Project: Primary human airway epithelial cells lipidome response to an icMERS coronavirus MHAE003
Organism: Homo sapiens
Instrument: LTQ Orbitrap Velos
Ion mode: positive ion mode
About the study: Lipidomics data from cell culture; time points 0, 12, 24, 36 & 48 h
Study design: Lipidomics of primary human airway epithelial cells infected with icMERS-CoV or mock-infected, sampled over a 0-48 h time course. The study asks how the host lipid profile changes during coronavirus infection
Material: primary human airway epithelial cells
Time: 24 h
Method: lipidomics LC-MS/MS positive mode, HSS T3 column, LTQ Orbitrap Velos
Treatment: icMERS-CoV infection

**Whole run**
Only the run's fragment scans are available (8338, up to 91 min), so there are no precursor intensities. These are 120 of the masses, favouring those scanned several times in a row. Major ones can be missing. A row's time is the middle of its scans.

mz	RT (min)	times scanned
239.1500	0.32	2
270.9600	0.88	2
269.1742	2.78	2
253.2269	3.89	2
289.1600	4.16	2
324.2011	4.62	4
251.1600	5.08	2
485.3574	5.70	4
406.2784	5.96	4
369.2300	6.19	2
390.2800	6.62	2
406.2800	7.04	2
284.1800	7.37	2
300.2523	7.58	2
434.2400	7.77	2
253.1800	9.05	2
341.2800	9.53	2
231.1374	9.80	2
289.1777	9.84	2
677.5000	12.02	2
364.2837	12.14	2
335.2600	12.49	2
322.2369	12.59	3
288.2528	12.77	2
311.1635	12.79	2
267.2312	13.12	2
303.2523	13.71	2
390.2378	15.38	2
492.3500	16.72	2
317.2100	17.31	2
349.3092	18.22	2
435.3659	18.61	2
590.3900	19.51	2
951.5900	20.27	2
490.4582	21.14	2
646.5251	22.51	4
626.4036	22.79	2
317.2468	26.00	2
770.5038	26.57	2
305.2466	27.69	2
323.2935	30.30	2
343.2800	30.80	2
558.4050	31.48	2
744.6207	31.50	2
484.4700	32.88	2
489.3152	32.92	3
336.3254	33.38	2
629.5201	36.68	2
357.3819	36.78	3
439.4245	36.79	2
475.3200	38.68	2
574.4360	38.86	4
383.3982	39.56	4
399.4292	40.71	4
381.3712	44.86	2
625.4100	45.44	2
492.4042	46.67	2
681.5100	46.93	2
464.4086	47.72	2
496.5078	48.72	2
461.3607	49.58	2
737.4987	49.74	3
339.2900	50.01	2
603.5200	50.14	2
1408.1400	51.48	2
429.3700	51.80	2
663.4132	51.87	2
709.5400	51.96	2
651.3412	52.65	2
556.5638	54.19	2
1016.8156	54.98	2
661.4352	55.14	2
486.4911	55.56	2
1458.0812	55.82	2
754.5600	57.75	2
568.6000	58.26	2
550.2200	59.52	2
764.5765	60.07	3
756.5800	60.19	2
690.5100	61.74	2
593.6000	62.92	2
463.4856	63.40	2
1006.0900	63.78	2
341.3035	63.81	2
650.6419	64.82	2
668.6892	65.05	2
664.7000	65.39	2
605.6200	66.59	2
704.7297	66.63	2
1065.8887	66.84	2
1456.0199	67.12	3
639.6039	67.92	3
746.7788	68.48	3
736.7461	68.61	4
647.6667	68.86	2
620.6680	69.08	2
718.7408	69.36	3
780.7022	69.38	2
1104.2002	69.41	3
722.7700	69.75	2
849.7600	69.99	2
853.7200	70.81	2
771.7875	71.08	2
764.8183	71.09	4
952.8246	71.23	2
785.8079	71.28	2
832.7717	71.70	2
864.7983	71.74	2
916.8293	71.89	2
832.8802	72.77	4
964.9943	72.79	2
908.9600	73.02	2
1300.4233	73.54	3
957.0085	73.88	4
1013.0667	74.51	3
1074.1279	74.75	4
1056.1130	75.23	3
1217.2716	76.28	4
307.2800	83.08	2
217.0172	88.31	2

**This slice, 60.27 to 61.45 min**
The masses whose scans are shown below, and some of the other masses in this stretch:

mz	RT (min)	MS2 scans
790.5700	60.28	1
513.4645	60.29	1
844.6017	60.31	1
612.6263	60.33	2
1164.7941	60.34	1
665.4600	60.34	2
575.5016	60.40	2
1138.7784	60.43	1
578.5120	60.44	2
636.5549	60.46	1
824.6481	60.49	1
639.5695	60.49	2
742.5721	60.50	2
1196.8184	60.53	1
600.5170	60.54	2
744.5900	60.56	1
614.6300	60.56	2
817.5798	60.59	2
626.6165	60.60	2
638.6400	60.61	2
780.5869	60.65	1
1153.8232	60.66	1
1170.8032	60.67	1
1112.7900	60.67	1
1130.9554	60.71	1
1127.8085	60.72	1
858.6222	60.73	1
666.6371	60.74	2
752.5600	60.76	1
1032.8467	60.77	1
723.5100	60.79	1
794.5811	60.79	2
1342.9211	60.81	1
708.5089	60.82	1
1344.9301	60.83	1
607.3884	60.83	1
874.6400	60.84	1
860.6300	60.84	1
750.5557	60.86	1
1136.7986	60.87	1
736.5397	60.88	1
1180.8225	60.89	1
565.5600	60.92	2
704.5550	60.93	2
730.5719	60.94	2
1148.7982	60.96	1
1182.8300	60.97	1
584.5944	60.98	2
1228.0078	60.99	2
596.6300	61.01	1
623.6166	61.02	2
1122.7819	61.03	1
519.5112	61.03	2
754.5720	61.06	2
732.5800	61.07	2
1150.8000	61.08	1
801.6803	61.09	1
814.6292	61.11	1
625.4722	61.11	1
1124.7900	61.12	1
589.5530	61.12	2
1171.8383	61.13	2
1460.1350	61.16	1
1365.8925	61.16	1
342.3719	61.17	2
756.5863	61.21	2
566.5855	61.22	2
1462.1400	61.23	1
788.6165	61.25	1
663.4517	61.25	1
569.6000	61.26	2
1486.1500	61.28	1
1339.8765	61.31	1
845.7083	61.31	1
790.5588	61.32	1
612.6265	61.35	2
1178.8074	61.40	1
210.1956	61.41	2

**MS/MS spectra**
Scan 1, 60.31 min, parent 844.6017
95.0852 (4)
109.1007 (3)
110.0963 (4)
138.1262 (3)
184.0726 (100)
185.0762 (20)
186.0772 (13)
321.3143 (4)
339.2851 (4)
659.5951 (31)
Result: Ion C46H87NO10P+, likely [M+H]+ of C46H86NO10P; structure open. (p = 0.94). Likely class: Glycerophospholipids.
Assigned peaks: 110.0963: C7H12N+; 184.0726: C5H15NO4P+; 321.3143: C22H41O+; 659.5951: C43H79O4+

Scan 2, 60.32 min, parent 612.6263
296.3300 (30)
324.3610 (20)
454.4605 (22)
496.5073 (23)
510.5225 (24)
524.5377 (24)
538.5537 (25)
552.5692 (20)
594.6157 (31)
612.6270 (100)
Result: C39H82NO3+ fits the precursor's mass; [M+H]+ of C39H81NO3. Structure not assigned.
Assigned peaks: 296.3300: C20H42N+; 324.3610: C22H46N+; 454.4605: C29H60NO2+; 496.5073: C32H66NO2+; 510.5225: C33H68NO2+; 524.5377: C34H70NO2+; 538.5537: C35H72NO2+; 552.5692: C36H74NO2+; 594.6157: C39H80NO2+; 612.6270: C39H82NO3+ (precursor)

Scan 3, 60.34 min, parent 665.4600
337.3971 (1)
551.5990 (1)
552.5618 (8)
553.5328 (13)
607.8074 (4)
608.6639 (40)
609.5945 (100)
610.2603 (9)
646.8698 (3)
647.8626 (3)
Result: Best ion formula, uncertain: C42H64O4P+. What was isolated is the M+2 isotope of that ion.

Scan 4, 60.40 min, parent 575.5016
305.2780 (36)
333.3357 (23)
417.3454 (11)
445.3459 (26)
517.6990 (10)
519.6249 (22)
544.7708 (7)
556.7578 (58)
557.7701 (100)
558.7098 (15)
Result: Ion formula C37H67O4+; adduct and structure open. This scan alone may not settle the call. Much of the strong signal is not assigned to this ion.

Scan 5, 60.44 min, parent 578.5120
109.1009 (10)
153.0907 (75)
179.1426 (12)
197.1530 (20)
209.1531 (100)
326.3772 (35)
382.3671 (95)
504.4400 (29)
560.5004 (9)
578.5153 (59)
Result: Ion formula C36H68NO4+; adduct and structure open. (p = 0.93).
Assigned peaks: 109.1009: C8H13+; 153.0907: C9H13O2+; 179.1426: C12H19O+; 197.1530: C12H21O2+; 209.1531: C13H21O2+; 326.3772: C22H48N+; 382.3671: C24H48NO2+; 504.4400: C32H58NO3+; 560.5004: C36H66NO3+; 578.5153: C36H68NO4+ (precursor)

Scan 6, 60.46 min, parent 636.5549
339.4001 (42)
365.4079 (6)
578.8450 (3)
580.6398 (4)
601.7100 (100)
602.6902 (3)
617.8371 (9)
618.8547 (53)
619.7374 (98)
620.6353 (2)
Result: Ion formula C39H74NO5+; adduct and structure open. This scan alone may not settle the call.

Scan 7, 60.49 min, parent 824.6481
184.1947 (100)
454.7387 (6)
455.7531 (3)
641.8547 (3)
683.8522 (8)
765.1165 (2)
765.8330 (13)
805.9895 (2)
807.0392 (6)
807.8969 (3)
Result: Best ion formula, uncertain: C48H91NO7P+. This scan alone may not settle the call. Much of the strong signal is not assigned to this ion.

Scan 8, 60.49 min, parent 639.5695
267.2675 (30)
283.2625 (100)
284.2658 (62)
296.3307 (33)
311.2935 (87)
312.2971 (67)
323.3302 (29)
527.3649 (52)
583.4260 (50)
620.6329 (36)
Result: Likely inorganic or metal-containing ion. This scan alone may not settle the call. (p = 0.78)

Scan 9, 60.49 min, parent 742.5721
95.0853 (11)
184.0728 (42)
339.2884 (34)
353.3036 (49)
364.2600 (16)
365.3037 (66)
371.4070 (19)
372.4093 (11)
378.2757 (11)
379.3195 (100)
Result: Ion formula C42H81NO7P+; adduct and structure open. (p = 0.96). Likely class: Glycerophospholipids.
Assigned peaks: 95.0853: C7H11+; 184.0728: C5H15NO4P+; 339.2884: C21H39O3+; 353.3036: C22H41O3+; 365.3037: C23H41O3+; 379.3195: C24H43O3+

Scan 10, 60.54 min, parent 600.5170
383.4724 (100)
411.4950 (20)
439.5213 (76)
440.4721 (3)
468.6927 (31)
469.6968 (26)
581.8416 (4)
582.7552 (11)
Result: Ion formula C35H70NO6+; adduct and structure open. This scan alone may not settle the call.

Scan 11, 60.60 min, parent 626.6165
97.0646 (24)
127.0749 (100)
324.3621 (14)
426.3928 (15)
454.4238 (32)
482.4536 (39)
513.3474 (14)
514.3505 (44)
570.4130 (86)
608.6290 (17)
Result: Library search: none. No formula scored well.

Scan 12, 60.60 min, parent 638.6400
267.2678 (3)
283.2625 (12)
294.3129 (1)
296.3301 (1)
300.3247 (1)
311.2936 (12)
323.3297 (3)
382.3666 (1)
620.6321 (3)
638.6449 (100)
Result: Ion C41H84NO3+; neutral C41H83NO3, RDBE 1; structure open.
Assigned peaks: 267.2678: C18H35O+; 283.2625: C18H35O2+; 294.3129: C20H40N+; 296.3301: C20H42N+; 300.3247: C19H42NO+; 311.2936: C20H39O2+; 323.3297: C22H43O+; 382.3666: C24H48NO2+; 620.6321: C41H82NO2+; 638.6449: C41H84NO3+ (precursor)

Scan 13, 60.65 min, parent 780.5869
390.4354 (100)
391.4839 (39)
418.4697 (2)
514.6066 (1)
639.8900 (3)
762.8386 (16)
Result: Best ion formula, uncertain: C45H83NO7P+. Much of the strong signal is not assigned to this ion.

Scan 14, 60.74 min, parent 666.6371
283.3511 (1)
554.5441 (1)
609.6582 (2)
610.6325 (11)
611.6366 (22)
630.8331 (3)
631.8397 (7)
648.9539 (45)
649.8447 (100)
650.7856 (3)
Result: Best ion formula, uncertain: C42H84NO4+. Much of the strong signal is not assigned to this ion.

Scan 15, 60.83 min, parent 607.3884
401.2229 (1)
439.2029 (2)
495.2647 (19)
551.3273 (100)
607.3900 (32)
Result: Ion C38H56O4P+, likely [M+H]+ of C38H55O4P; structure open. This scan alone may not settle the call. (p = 0.80).
Assigned peaks: 495.2647: C30H40O4P+; 551.3273: C34H48O4P+; 607.3900: C38H56O4P+ (precursor)
Ranked candidates for C38H55O4P [M+H]+: 0.12 CC(C)(C)c1ccc(OP(=O)(Oc2ccc(C(C)(C)C)cc2C(C)(C)C)Oc2ccc(C(C)(C)C)cc2C(C)(C)C)cc1 (in silico); 0.88 something else

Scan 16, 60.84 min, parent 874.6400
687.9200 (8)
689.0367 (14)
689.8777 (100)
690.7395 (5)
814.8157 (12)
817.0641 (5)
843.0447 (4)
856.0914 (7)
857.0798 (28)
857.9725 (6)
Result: Best ion formula, uncertain: C48H91NO10P+. What was isolated is the M+2 isotope of that ion.

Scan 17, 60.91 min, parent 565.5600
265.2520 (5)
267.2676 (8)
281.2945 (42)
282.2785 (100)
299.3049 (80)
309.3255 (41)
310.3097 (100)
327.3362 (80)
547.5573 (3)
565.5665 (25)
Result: [M+H]+ of C36H72N2O2; probably N-[2-(hexadecanoylamino)ethyl]octadecanamide, CCCCCCCCCCCCCCCCCC(=O)NCCNC(=O)CCCCCCCCCCCCCCC or a near isomer. (p = 0.73). Likely class: Fatty Acyls.
Assigned peaks: 265.2520: C18H33O+; 267.2676: C18H35O+; 281.2945: C18H37N2+; 282.2785: C18H36NO+; 299.3049: C18H39N2O+; 309.3255: C20H41N2+; 310.3097: C20H40NO+; 327.3362: C20H43N2O+; 565.5665: C36H73N2O2+ (precursor)

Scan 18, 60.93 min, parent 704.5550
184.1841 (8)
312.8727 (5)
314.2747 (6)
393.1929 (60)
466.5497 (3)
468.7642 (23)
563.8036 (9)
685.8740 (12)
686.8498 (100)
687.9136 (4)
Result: Ion formula C39H79NO7P+; adduct and structure open. This scan alone may not settle the call. Much of the strong signal is not assigned to this ion.

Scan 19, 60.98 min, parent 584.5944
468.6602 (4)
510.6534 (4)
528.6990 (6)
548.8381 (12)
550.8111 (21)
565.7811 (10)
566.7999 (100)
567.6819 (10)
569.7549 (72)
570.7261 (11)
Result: Best ion formula, uncertain: C37H78NO3+. This scan alone may not settle the call. Much of the strong signal is not assigned to this ion.

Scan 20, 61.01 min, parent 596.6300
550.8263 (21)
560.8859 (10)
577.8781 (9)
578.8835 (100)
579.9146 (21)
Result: Likely inorganic or metal-containing ion. (p = 0.80)

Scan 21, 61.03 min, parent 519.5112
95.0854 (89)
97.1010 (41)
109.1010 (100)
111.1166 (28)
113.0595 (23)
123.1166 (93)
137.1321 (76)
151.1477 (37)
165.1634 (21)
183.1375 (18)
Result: Best ion formula, uncertain: C35H67O2+. (p = 0.81).
Assigned peaks: 95.0854: C7H11+; 97.1010: C7H13+; 109.1010: C8H13+; 111.1166: C8H15+; 113.0595: C6H9O2+; 123.1166: C9H15+; 137.1321: C10H17+; 151.1477: C11H19+; 165.1634: C12H21+; 183.1375: C11H19O2+

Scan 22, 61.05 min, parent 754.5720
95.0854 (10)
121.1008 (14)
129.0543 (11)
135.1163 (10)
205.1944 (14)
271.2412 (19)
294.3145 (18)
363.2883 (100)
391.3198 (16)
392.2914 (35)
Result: Ion formula C43H81NO7P+; adduct and structure open. (p = 1.00). Likely class: Glycerophospholipids.
Assigned peaks: 95.0854: C7H11+; 121.1008: C9H13+; 129.0543: C6H9O3+; 135.1163: C10H15+; 205.1944: C15H25+; 271.2412: C20H31+; 294.3145: C20H40N+; 363.2883: C23H39O3+; 391.3198: C25H43O3+

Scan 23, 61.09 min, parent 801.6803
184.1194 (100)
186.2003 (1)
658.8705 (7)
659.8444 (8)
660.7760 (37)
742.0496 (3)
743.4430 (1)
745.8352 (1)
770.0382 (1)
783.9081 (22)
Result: A weak lead: SM 41:1;O2, C46H94N2O6P, [M]+. This scan alone may not settle the call. (p = 0.69)

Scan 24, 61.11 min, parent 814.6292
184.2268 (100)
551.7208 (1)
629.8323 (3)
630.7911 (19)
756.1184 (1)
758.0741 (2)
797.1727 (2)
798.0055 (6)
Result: Best ion formula, uncertain: C46H89NO8P+. Much of the strong signal is not assigned to this ion.

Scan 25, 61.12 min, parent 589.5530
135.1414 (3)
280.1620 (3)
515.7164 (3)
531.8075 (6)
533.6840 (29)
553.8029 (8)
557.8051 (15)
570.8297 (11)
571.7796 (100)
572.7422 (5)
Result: Ion formula C39H73O3+; adduct and structure open. This scan alone may not settle the call. Much of the strong signal is not assigned to this ion.

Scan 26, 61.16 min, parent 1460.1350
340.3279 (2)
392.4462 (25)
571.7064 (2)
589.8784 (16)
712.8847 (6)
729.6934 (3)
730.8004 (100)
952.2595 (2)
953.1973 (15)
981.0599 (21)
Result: Ion formula C82H161N2O14P2+; adduct and structure open. This ion alone may not settle the call. Much of the strong signal is not assigned to this ion.

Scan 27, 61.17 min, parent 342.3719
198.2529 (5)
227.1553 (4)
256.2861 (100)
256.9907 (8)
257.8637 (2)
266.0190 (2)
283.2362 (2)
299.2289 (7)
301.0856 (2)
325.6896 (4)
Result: Ion formula C22H48NO+; adduct and structure open. This scan alone may not settle the call. Much of the strong signal is not assigned to this ion.

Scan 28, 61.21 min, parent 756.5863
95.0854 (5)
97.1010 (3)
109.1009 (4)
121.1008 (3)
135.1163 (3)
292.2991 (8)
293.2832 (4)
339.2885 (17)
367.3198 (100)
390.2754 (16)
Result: Ion formula C43H83NO7P+; adduct and structure open. (p = 0.99). Likely class: Glycerophospholipids.
Assigned peaks: 95.0854: C7H11+; 292.2991: C20H38N+; 293.2832: C20H37O+; 339.2885: C21H39O3+; 367.3198: C23H43O3+

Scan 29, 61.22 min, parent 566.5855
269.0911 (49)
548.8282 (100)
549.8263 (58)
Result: Best ion formula, uncertain: C37H76NO2+.

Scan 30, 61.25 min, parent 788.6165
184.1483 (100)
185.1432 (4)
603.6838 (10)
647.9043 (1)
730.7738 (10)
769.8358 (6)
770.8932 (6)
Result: Best ion formula, uncertain: C44H87NO8P+. Much of the strong signal is not assigned to this ion.

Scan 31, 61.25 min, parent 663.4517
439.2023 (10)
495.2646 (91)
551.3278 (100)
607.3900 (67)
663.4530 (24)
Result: [M+H]+ of C42H63O4P, probably Tris(2,4-di-tert-butylphenyl)phosphate, CC(C)(C)c1ccc(OP(=O)(Oc2ccc(C(C)(C)C)cc2C(C)(C)C)Oc2ccc(C(C)(C)C)cc2C(C)(C)C)c(C(C)(C)C)c1. (p = 0.80). Likely class: Organic phosphoric acids and derivatives.
Assigned peaks: 439.2023: C26H32O4P+; 495.2646: C30H40O4P+; 551.3278: C34H48O4P+; 607.3900: C38H56O4P+; 663.4530: C42H64O4P+ (precursor)
Ranked candidates for C42H63O4P [M+H]+: 0.80 Tris(2,4-di-tert-butylphenyl)phosphate, CC(C)(C)c1ccc(OP(=O)(Oc2ccc(C(C)(C)C)cc2C(C)(C)C)Oc2ccc(C(C)(C)C)cc2C(C)(C)C)c(C(C)(C)C)c1; 0.04 tris(3,5-ditert-butylphenyl) phosphate, CC(C)(C)c1cc(OP(=O)(Oc2cc(C(C)(C)C)cc(C(C)(C)C)c2)Oc2cc(C(C)(C)C)cc(C(C)(C)C)c2)cc(C(C)(C)C)c1; 0.16 something else

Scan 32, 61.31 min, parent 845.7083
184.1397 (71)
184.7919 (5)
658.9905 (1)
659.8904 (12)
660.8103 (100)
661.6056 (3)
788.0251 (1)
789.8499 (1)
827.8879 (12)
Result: Best ion formula, uncertain: C48H98N2O7P+. This scan alone may not settle the call. Much of the strong signal is not assigned to this ion.

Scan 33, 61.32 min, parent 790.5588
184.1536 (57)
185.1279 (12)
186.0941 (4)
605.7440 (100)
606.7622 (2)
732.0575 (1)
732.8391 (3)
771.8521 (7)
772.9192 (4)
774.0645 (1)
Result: Best ion formula, uncertain: C42H81NO10P+. This scan alone may not settle the call. Much of the strong signal is not assigned to this ion.

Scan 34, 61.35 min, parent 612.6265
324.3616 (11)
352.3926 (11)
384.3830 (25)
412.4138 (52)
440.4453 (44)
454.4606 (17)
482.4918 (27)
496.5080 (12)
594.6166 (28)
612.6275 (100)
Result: Best formula C39H81NO3 as [M+H]+; not identified further.
Assigned peaks: 324.3616: C22H46N+; 352.3926: C24H50N+; 384.3830: C24H50NO2+; 412.4138: C26H54NO2+; 440.4453: C28H58NO2+; 454.4606: C29H60NO2+; 482.4918: C31H64NO2+; 496.5080: C32H66NO2+; 594.6166: C39H80NO2+; 612.6275: C39H82NO3+ (precursor)

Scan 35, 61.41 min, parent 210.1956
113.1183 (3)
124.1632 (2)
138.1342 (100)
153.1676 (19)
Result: Ion formula C12H24N3+; adduct and structure open. This scan alone may not settle the call. Much of the strong signal is not assigned to this ion.

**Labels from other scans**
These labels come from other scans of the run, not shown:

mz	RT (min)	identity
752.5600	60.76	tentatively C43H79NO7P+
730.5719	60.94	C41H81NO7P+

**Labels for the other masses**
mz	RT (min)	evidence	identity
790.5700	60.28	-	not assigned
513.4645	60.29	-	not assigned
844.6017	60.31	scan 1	probably C46H86NO10P [M+H]+
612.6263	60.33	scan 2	probably C39H81NO3 [M+H]+
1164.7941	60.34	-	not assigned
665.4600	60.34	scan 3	perhaps an isotope peak of C42H64O4P+
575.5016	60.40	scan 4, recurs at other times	probably C37H67O4+ (the spectrum may be mixed) (perhaps background, or a peak's tail)
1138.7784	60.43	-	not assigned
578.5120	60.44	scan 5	C36H68NO4+
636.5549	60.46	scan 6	probably C39H74NO5+
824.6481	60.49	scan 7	tentatively C48H91NO7P+ (the spectrum may be mixed)
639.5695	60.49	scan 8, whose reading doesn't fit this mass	not assigned
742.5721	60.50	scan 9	C42H81NO7P+
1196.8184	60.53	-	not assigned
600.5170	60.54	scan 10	probably C35H70NO6+
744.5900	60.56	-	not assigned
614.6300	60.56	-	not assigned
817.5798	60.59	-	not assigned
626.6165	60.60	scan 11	not assigned
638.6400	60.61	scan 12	C41H84NO3+
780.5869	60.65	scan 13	tentatively C45H83NO7P+ (the spectrum may be mixed)
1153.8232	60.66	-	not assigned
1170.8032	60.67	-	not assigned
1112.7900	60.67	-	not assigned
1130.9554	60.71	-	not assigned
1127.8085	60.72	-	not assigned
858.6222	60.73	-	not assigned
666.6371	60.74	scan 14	tentatively C42H84NO4+ (the spectrum may be mixed)
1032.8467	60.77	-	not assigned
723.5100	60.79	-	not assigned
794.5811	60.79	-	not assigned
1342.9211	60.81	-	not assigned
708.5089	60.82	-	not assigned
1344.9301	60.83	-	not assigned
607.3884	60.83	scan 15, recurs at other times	probably C38H55O4P [M+H]+ (perhaps background, or a peak's tail)
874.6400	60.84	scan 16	perhaps an isotope peak of C48H91NO10P+
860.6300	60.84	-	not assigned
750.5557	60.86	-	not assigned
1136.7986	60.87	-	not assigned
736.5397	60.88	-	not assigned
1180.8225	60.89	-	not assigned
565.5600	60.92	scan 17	likely N-[2-(hexadecanoylamino)ethyl]octadecanamide or an isomer, C36H72N2O2 [M+H]+, usually a lab contaminant
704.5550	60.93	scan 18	probably C39H79NO7P+ (the spectrum may be mixed)
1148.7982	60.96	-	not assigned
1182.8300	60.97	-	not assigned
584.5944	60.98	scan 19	tentatively C37H78NO3+ (the spectrum may be mixed)
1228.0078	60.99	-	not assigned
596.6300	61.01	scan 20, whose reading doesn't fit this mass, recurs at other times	not assigned (perhaps background, or a peak's tail)
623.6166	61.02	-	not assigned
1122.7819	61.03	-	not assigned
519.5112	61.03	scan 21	tentatively C35H67O2+
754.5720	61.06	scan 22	C43H81NO7P+
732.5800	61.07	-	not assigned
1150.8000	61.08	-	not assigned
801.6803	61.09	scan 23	tentatively SM 41:1;O2, C46H94N2O6P [M]+
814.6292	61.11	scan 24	tentatively C46H89NO8P+ (the spectrum may be mixed)
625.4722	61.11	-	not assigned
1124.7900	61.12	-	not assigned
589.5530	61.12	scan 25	probably C39H73O3+ (the spectrum may be mixed)
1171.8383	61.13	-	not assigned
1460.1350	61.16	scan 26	probably C82H161N2O14P2+ (the spectrum may be mixed)
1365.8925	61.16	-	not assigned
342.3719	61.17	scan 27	probably C22H48NO+ (the spectrum may be mixed)
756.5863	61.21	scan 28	C43H83NO7P+
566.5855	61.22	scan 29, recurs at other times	tentatively C37H76NO2+ (perhaps background, or a peak's tail)
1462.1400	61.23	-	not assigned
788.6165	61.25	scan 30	tentatively C44H87NO8P+ (the spectrum may be mixed)
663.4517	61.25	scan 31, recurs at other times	likely Tris(2,4-di-tert-butylphenyl)phosphate, C42H63O4P [M+H]+, usually a lab contaminant (perhaps background, or a peak's tail)
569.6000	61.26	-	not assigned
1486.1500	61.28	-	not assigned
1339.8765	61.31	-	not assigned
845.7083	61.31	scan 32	tentatively C48H98N2O7P+ (the spectrum may be mixed)
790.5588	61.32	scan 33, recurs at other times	tentatively C42H81NO10P+ (the spectrum may be mixed) (perhaps background, or a peak's tail)
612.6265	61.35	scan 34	probably C39H81NO3 [M+H]+
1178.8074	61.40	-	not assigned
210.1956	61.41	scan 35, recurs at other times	probably C12H24N3+ (the spectrum may be mixed) (perhaps background, or a peak's tail)